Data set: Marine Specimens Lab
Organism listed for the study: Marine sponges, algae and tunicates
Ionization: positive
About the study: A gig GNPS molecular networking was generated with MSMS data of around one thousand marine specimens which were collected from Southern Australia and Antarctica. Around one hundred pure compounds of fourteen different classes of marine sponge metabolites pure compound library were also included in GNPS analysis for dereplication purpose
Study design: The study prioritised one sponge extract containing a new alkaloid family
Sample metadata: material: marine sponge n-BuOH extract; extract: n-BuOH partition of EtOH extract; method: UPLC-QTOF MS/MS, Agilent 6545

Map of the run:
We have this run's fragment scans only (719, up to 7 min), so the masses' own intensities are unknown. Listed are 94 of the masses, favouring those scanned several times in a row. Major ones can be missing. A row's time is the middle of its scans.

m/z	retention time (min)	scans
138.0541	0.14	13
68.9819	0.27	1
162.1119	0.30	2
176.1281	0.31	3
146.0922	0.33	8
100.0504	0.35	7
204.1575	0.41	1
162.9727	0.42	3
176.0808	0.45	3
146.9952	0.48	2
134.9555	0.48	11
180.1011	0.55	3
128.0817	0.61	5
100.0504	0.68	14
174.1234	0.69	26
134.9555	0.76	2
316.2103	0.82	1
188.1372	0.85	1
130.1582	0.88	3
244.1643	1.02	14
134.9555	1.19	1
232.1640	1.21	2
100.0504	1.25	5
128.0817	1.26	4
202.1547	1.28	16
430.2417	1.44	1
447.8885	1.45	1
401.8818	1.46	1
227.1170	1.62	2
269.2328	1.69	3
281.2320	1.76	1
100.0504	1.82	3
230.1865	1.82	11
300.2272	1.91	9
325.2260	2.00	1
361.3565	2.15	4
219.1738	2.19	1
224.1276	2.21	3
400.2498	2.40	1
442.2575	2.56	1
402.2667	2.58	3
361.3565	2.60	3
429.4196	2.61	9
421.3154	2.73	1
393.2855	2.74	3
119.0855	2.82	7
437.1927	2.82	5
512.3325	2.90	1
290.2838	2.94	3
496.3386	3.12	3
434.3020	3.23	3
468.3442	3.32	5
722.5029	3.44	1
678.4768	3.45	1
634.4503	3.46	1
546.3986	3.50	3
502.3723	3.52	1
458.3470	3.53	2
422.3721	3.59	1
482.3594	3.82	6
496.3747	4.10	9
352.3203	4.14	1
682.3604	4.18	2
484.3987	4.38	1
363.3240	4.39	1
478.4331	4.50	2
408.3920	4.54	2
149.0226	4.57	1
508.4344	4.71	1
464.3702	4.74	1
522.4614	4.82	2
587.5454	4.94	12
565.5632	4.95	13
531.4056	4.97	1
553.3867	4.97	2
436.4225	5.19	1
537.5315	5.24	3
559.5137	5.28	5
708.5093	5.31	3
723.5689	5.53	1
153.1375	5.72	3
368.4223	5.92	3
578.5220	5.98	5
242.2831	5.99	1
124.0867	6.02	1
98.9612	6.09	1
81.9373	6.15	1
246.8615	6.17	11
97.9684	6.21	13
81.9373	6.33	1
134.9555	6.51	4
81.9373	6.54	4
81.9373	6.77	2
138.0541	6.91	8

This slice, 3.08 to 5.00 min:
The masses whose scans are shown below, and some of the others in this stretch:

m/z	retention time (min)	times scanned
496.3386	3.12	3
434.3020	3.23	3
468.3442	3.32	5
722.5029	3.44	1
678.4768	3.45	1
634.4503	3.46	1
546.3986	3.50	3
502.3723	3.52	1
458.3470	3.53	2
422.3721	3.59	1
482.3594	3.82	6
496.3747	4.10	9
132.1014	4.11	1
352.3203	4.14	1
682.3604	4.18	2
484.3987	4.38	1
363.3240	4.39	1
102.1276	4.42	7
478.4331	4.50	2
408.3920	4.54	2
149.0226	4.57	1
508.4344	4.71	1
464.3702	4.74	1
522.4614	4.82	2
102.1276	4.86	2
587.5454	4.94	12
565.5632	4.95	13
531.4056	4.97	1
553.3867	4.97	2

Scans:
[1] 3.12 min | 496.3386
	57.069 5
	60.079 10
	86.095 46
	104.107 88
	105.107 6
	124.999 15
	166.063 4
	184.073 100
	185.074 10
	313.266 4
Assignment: [M+H]+ of LPC 16:0, C24H50NO7P (rule-based lipid annotation).
Peaks:
- 57.069: C4H9+
- 86.095: C5H12N+
- 104.107: C5H14NO+
- 124.999: C2H6O4P+
- 166.063: C5H13NO3P+
- 184.073: C5H15NO4P+

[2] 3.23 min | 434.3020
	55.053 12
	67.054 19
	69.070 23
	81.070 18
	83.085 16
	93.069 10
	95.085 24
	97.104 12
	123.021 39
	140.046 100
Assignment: Formula candidates: C22H45NO5P+ 0.63. If right, neutral C22H44NO5P, [M+H]+. If C22H45NO5P+: assigned product ions: 140.046 C3H11NO3P+, 123.021 C3H8O3P+, 95.085 C7H11+, 93.069 C7H9+, 83.085 C6H11+, 81.070 C6H9+, 69.070 C5H9+, 67.054 C5H7+, 55.053 C4H7+.

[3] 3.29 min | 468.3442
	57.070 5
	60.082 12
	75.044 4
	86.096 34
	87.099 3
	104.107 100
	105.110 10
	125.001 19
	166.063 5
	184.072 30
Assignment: Probably LPC O-15:0, C23H50NO6P, as [M+H]+. Estimated probability 0.72.
Peaks:
- 57.070: C4H9+
- 60.082: C3H10N+
- 75.044: C3H7O2+
- 86.096: C5H12N+
- 104.107: C5H14NO+
- 125.001: C2H6O4P+
- 166.063: C5H13NO3P+
- 184.072: C5H15NO4P+

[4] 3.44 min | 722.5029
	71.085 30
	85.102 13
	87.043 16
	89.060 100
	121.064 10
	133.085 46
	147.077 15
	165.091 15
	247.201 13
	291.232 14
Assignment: Tentatively CCCCCCCCCc1ccc(OCCOCCOCCOCCOCCOCCOCCOCCOCCOCCOCCO)cc1 or a related isomer (C37H68O12, [M+NH4]+). Estimated probability 0.52. Likely class: Phenol ethers.
Peaks:
- 71.085: C5H11+
- 85.102: C6H13+
- 87.043: C4H7O2+
- 89.060: C4H9O2+
- 121.064: C8H9O+
- 133.085: C6H13O3+
- 165.091: C10H13O2+
- 291.232: C19H31O2+
Chance of each structure for C37H68O12 [M+NH4]+:
- CCCCCCCCCc1ccc(OCCOCCOCCOCCOCCOCCOCCOCCOCCOCCOCCO)cc1 37%
- CCCCCCC(C)(C)c1ccc(OCCOCCOCCOCCOCCOCCOCCOCCOCCOCCOCCO)cc1 11%
- CCC(C)CCC(CC)c1ccc(OCCOCCOCCOCCOCCOCCOCCOCCOCCOCCOCCO)cc1 6%
- none of these 46%

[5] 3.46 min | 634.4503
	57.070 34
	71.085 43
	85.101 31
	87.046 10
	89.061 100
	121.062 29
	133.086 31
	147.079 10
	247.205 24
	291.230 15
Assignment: Tentative: Nonoxynol-9 (C33H60O10, [M+NH4]+), CCCCCCCCCc1ccc(OCCOCCOCCOCCOCCOCCOCCOCCOCCO)cc1, or a close isomer. (Benzenoids > Phenol ethers).
Peaks:
- 57.070: C4H9+
- 71.085: C5H11+
- 85.101: C6H13+
- 89.061: C4H9O2+
- 133.086: C6H13O3+
- 247.205: C17H27O+
- 291.230: C19H31O2+

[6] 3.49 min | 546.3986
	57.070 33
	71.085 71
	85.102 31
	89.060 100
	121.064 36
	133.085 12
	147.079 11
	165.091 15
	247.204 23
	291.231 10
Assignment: [M+NH4]+ of C29H52O8; best candidate, uncertain: CCCCCCCCCc1ccc(OCCOCCOCCOCCOCCOCCOCCO)cc1. Estimated probability 0.52. Likely class: Phenol ethers.
Peaks:
- 57.070: C4H9+
- 71.085: C5H11+
- 85.102: C6H13+
- 121.064: C8H9O+
- 147.079: C10H11O+
- 165.091: C10H13O2+
- 247.204: C17H27O+
- 291.231: C19H31O2+
Chance of each structure for C29H52O8 [M+NH4]+:
- CCCCCCCCCc1ccc(OCCOCCOCCOCCOCCOCCOCCO)cc1 52%
- CCCCCCC(C)(C)c1ccc(OCCOCCOCCOCCOCCOCCOCCO)cc1 9%
- CCC(C)CCC(CC)c1ccc(OCCOCCOCCOCCOCCOCCOCCO)cc1 4%
- none of these 35%

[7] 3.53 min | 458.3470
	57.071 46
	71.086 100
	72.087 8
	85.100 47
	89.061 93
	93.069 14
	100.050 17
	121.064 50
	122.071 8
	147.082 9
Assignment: Tentatively CCCCCCCCCc1ccc(OCCOCCOCCOCCOCCO)cc1 or a related isomer (C25H44O6, [M+NH4]+). Estimated probability 0.52.
Peaks:
- 57.071: C4H9+
- 71.086: C5H11+
- 85.100: C6H13+
- 93.069: C7H9+
- 121.064: C8H9O+
- 147.082: C10H11O+
Chance of each structure for C25H44O6 [M+NH4]+:
- CCCCCCCCCc1ccc(OCCOCCOCCOCCOCCO)cc1 38%
- CCCCCCC(C)(C)c1ccc(OCCOCCOCCOCCOCCO)cc1 7%
- none of these 55%

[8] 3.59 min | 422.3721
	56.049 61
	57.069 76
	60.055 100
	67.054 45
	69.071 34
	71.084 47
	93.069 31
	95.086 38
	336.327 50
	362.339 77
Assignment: Formula candidates: C25H48N3O2+ 0.79. If right, neutral C25H47N3O2, [M+H]+. If C25H48N3O2+: assigned ions: 362.339 C24H44NO+, 336.327 C22H42NO+, 95.086 C7H11+, 93.069 C7H9+, 69.071 C5H9+, 67.054 C5H7+, 57.069 C4H9+, 56.049 C3H6N+.

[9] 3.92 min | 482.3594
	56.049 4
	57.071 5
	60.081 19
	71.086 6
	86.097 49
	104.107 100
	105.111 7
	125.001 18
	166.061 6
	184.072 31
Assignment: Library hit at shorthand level: LPC O-16:0 | C24H52NO6P | [M+H]+. Branching and the place of the chain on the backbone are not determined. (ether lysophosphatidylcholine).
Peaks:
- 57.071: C4H9+
- 60.081: C3H10N+
- 71.086: C5H11+
- 86.097: C5H12N+
- 104.107: C5H14NO+
- 125.001: C2H6O4P+
- 184.072: C5H15NO4P+

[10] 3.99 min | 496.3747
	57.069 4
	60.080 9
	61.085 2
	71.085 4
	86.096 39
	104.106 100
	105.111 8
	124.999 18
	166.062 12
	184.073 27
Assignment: A weak lead: LPC O-17:0, C25H54NO6P, [M+H]+. Estimated probability 0.66.
Peaks:
- 57.069: C4H9+
- 60.080: C3H10N+
- 86.096: C5H12N+
- 104.106: C5H14NO+
- 124.999: C2H6O4P+
- 166.062: C5H13NO3P+
- 184.073: C5H15NO4P+

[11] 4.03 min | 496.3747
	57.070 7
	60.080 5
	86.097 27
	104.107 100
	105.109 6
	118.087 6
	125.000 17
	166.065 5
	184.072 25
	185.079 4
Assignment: A weak lead: LPC O-17:0, C25H54NO6P, [M+H]+. Estimated probability 0.66.
Peaks:
- 57.070: C4H9+
- 60.080: C3H10N+
- 86.097: C5H12N+
- 104.107: C5H14NO+
- 118.087: C5H12NO2+
- 125.000: C2H6O4P+
- 184.072: C5H15NO4P+

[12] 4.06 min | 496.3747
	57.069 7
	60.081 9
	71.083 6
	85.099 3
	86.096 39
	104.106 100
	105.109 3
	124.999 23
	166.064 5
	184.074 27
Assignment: A weak lead: LPC O-17:0, C25H54NO6P, [M+H]+. Estimated probability 0.66.
Peaks:
- 57.069: C4H9+
- 60.081: C3H10N+
- 86.096: C5H12N+
- 104.106: C5H14NO+
- 124.999: C2H6O4P+

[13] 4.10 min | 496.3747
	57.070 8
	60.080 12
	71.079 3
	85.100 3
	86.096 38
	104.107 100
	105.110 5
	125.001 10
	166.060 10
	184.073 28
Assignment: Probably LPC O-17:0, C25H54NO6P, as [M+H]+. Estimated probability 0.78.
Peaks:
- 57.070: C4H9+
- 60.080: C3H10N+
- 86.096: C5H12N+
- 104.107: C5H14NO+
- 184.073: C5H15NO4P+

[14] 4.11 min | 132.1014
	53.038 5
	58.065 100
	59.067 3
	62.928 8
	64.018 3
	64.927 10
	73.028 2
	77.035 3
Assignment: The ion is C6H14NO2+. Estimated probability 1.00.
Peaks:
- 53.038: C4H5+
- 58.065: C3H8N+ loss of C3H6O2
Chance of each structure:
- Beta-alanine betaine, C[N+](C)(C)CCC(=O)[O-] as [M]+ 26%
- Alanine betaine, CC(C(=O)[O-])[N+](C)(C)C as [M+H]+ 6%
- (3-hydroxy-2-oxopropyl)-trimethylazanium, C[N+](C)(C)CC(=O)CO as [M]+ 6%
- (2-methoxy-2-oxoethyl)-trimethylazanium, COC(=O)C[N+](C)(C)C as [M]+ 4%
- none of these 58%

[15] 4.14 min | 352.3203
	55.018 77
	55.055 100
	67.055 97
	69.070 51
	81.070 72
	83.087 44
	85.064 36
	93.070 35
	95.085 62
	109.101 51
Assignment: The ion is C22H42NO2+. Estimated probability 0.99.
Peaks:
- 55.018: C3H3O+
- 55.055: C4H7+
- 67.055: C5H7+
- 69.070: C5H9+
- 81.070: C6H9+
- 83.087: C6H11+
- 85.064: C5H9O+
- 93.070: C7H9+
- 95.085: C7H11+
- 109.101: C8H13+

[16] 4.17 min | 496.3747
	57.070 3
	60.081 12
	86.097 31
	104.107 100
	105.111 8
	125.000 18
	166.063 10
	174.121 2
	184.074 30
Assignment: A weak lead: LPC O-17:0, C25H54NO6P, [M+H]+. Estimated probability 0.66.
Peaks:
- 60.081: C3H10N+
- 86.097: C5H12N+
- 104.107: C5H14NO+
- 125.000: C2H6O4P+
- 166.063: C5H13NO3P+
- 184.074: C5H15NO4P+

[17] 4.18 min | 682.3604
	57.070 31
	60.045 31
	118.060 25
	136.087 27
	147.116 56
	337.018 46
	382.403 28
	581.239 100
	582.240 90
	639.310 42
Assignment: Low-mass fragments fit 60.045 C2H6NO+, 57.070 C4H9+.

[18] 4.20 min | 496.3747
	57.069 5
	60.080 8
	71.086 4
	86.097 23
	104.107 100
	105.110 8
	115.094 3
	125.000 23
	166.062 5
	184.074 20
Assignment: Probably LPC O-17:0, C25H54NO6P, as [M+H]+. Estimated probability 0.78.
Peaks:
- 57.069: C4H9+
- 60.080: C3H10N+
- 86.097: C5H12N+
- 104.107: C5H14NO+
- 125.000: C2H6O4P+
- 166.062: C5H13NO3P+

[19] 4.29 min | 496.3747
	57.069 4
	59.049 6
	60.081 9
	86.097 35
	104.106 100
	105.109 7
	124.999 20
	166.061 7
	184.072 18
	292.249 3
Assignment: A weak lead: LPC O-17:0, C25H54NO6P, [M+H]+. Estimated probability 0.66.
Peaks:
- 57.069: C4H9+
- 59.049: C3H7O+
- 60.081: C3H10N+
- 86.097: C5H12N+
- 104.106: C5H14NO+
- 124.999: C2H6O4P+
- 184.072: C5H15NO4P+

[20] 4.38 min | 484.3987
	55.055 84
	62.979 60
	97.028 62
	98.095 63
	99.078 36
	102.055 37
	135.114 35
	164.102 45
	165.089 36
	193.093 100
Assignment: Best ion formula, uncertain: C28H54NO5+. Estimated probability 0.60.
Peaks:
- 55.055: C4H7+
- 97.028: C5H5O2+
- 98.095: C6H12N+
- 102.055: C4H8NO2+

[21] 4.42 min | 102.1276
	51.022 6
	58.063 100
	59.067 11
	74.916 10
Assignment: The ion is C6H16N+. A better scan would help confirm this. Much of the strong signal is not assigned to this ion.

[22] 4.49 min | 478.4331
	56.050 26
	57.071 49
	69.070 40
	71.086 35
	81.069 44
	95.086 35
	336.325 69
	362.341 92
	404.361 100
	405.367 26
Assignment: Low-mass fragments fit 95.086 C7H11+, 71.086 C5H11+, 69.070 C5H9+, 57.071 C4H9+, 56.050 C3H6N+. Formula candidates: C29H56N3O2+ 0.19.

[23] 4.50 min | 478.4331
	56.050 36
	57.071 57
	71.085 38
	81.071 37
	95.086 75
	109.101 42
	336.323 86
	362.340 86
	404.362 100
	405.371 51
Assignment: Low-mass fragments fit 95.086 C7H11+, 81.071 C6H9+, 71.085 C5H11+, 57.071 C4H9+, 56.050 C3H6N+.

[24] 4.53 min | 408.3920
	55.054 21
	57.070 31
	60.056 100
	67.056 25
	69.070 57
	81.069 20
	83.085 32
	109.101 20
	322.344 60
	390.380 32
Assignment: Losses from the precursor: H2O to 390.380. Low-mass fragments fit 109.101 C8H13+, 83.085 C6H11+, 69.070 C5H9+, 57.070 C4H9+, 55.054 C4H7+. Formula candidates: C25H50N3O+ 0.23.

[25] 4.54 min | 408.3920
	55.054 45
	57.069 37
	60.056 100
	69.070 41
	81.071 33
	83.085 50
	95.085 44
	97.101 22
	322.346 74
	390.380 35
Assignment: Losses from the precursor: H2O to 390.380. Low-mass fragments fit 97.101 C7H13+, 83.085 C6H11+, 69.070 C5H9+, 57.069 C4H9+, 55.054 C4H7+. Formula candidates: C25H50N3O+ 0.38.

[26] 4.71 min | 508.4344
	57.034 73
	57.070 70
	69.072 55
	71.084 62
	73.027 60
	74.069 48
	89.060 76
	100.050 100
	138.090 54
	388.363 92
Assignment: Low-mass fragments fit 89.060 C4H9O2+, 73.027 C3H5O2+, 71.084 C5H11+, 57.070 C4H9+, 57.034 C3H5O+. Commonly read as 89.060 (polyethylene glycol unit), though other structures fit.

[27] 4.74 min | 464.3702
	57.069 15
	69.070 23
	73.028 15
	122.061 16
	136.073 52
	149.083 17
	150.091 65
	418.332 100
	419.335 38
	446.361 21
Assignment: Best ion formula, uncertain: C28H50NO4+. Estimated probability 0.58.
Peaks:
- 57.069: C4H9+
- 69.070: C5H9+
- 73.028: C3H5O2+
- 122.061: C7H8NO+
- 150.091: C9H12NO+
- 418.332: C26H44NO3+ loss of C2H6O
- 446.361: C28H48NO3+ loss of H2O

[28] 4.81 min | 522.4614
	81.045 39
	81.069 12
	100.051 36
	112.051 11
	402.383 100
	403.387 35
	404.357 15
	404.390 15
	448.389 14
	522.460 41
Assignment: Low-mass fragments fit 81.045 C4H5N2+. Formula candidates: C31H60N3O3+ 0.29.

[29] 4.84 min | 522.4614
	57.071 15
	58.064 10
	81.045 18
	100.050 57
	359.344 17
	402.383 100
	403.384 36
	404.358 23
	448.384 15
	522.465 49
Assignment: Low-mass fragments fit 81.045 C4H5N2+, 58.064 C3H8N+, 57.071 C4H9+. Formula candidates: C31H60N3O3+ 0.25.

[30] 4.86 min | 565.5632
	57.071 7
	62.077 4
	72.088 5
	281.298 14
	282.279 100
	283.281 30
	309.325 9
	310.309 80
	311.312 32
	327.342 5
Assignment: [M+H]+ of C36H72N2O2; probably N-[2-(hexadecanoylamino)ethyl]octadecanamide, CCCCCCCCCCCCCCCCCC(=O)NCCNC(=O)CCCCCCCCCCCCCCC or a near isomer. Estimated probability 0.73. Likely class: Fatty Acyls. A better scan would help confirm this.
Peaks:
- 57.071: C4H9+
- 282.279: C18H36NO+
- 309.325: C20H41N2+
- 310.309: C20H40NO+

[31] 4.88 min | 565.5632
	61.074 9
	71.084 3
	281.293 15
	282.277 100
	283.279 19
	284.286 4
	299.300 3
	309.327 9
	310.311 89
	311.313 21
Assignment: [M+H]+ of C36H72N2O2; probably N-[2-(hexadecanoylamino)ethyl]octadecanamide, CCCCCCCCCCCCCCCCCC(=O)NCCNC(=O)CCCCCCCCCCCCCCC or a near isomer. Estimated probability 0.72.
Peaks:
- 281.293: C18H37N2+
- 282.277: C18H36NO+
- 309.327: C20H41N2+
- 310.311: C20H40NO+

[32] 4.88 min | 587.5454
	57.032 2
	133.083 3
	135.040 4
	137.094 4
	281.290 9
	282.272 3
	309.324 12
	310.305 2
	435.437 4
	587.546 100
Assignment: Elutes with scan 30, and together they fit one molecule, C36H72N2O2, as [M+H]+ there and [M+Na]+ here. That would make the ion C36H72N2NaO2+.

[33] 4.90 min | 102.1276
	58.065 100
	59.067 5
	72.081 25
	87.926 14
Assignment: C6H16N+; most likely C6H15N as [M+H]+. No structure assigned. Estimated probability 0.97. Likely class: Organonitrogen compounds.
Peaks:
- 58.065: C3H8N+ loss of C3H8
- 72.081: C4H10N+ loss of C2H6
Chance of each structure for C6H15N [M+H]+:
- Triethylamine, CCN(CC)CC 35%
- methanidyl(pentan-2-yl)azanium, [CH2-][NH2+]C(C)CCC 9%
- hexylamine, CCCCCCN 7%
- none of these 49%

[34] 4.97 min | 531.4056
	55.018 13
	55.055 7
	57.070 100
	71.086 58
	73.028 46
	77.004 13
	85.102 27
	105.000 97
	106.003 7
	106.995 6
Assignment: [M+H]+ of C30H58O5S; probably CCCCCCCCCCCCOC(=O)CCSCCC(=O)OCCCCCCC(O)CCCCC or a near isomer. Estimated probability 0.85.
Peaks:
- 55.018: C3H3O+
- 55.055: C4H7+
- 57.070: C4H9+
- 71.086: C5H11+
- 73.028: C3H5O2+
- 77.004: C2H5OS+
- 85.102: C6H13+
- 105.000: C3H5O2S+

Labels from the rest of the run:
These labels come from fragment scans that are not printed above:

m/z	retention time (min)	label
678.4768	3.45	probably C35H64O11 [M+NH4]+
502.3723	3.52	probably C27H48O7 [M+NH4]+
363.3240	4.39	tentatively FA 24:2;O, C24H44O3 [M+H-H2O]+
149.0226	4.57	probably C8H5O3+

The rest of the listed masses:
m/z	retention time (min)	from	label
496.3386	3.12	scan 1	LPC 16:0, C24H50NO7P [M+H]+
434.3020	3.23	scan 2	no label
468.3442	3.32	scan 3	likely LPC O-15:0, C23H50NO6P [M+H]+
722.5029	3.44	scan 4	tentatively CCCCCCCCCc1ccc(OCCOCCOCCOCCOCCOCCOCCOCCOCCOCCOCCO)cc1 or an isomer, C37H68O12 [M+NH4]+, usually a lab contaminant
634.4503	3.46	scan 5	tentatively Nonoxynol-9 or an isomer, C33H60O10 [M+NH4]+, usually a lab contaminant
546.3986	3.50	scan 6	tentatively CCCCCCCCCc1ccc(OCCOCCOCCOCCOCCOCCOCCO)cc1, C29H52O8 [M+NH4]+, usually a lab contaminant
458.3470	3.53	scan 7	tentatively CCCCCCCCCc1ccc(OCCOCCOCCOCCOCCO)cc1 or an isomer, C25H44O6 [M+NH4]+, usually a lab contaminant
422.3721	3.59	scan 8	no label
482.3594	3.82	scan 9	putatively LPC O-16:0, C24H52NO6P [M+H]+
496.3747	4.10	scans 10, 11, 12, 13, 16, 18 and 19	likely LPC O-17:0, C25H54NO6P [M+H]+
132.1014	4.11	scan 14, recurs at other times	C6H14NO2+ (perhaps background, or a peak's tail)
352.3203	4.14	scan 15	C22H42NO2+
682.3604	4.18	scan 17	no label
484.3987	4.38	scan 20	tentatively C28H54NO5+
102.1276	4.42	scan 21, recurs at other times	probably C6H16N+ (the spectrum may be mixed) (perhaps background, or a peak's tail)
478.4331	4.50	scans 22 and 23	no label
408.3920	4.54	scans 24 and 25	no label
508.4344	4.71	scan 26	no label
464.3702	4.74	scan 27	tentatively C28H50NO4+
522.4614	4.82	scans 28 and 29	no label
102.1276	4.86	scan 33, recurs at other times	probably C6H15N [M+H]+ (perhaps background, or a peak's tail)
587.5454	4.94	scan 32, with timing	probably [M+Na]+ of the molecule that gives 565.5632 (likely N-[2-(hexadecanoylamino)ethyl]octadecanamide or an isomer), usually a lab contaminant
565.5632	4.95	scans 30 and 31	likely N-[2-(hexadecanoylamino)ethyl]octadecanamide or an isomer, C36H72N2O2 [M+H]+, usually a lab contaminant
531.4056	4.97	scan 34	likely CCCCCCCCCCCCOC(=O)CCSCCC(=O)OCCCCCCC(O)CCCCC or an isomer, C30H58O5S [M+H]+, usually a lab contaminant
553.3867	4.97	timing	probably [M+Na]+ of the molecule that gives 531.4056 (likely CCCCCCCCCCCCOC(=O)CCSCCC(=O)OCCCCCCC(O)CCCCC or an isomer), usually a lab contaminant

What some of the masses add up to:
- At 4.95 min, 2 masses probably come from one molecule, likely N-[2-(hexadecanoylamino)ethyl]octadecanamide or an isomer (C36H72N2O2), usually a lab contaminant: 565.5632 [M+H]+ and 587.5454 [M+Na]+.
- At 4.97 min, 2 masses probably come from one molecule, likely CCCCCCCCCCCCOC(=O)CCSCCC(=O)OCCCCCCC(O)CCCCC or an isomer (C30H58O5S), usually a lab contaminant: 531.4056 [M+H]+ and 553.3867 [M+Na]+.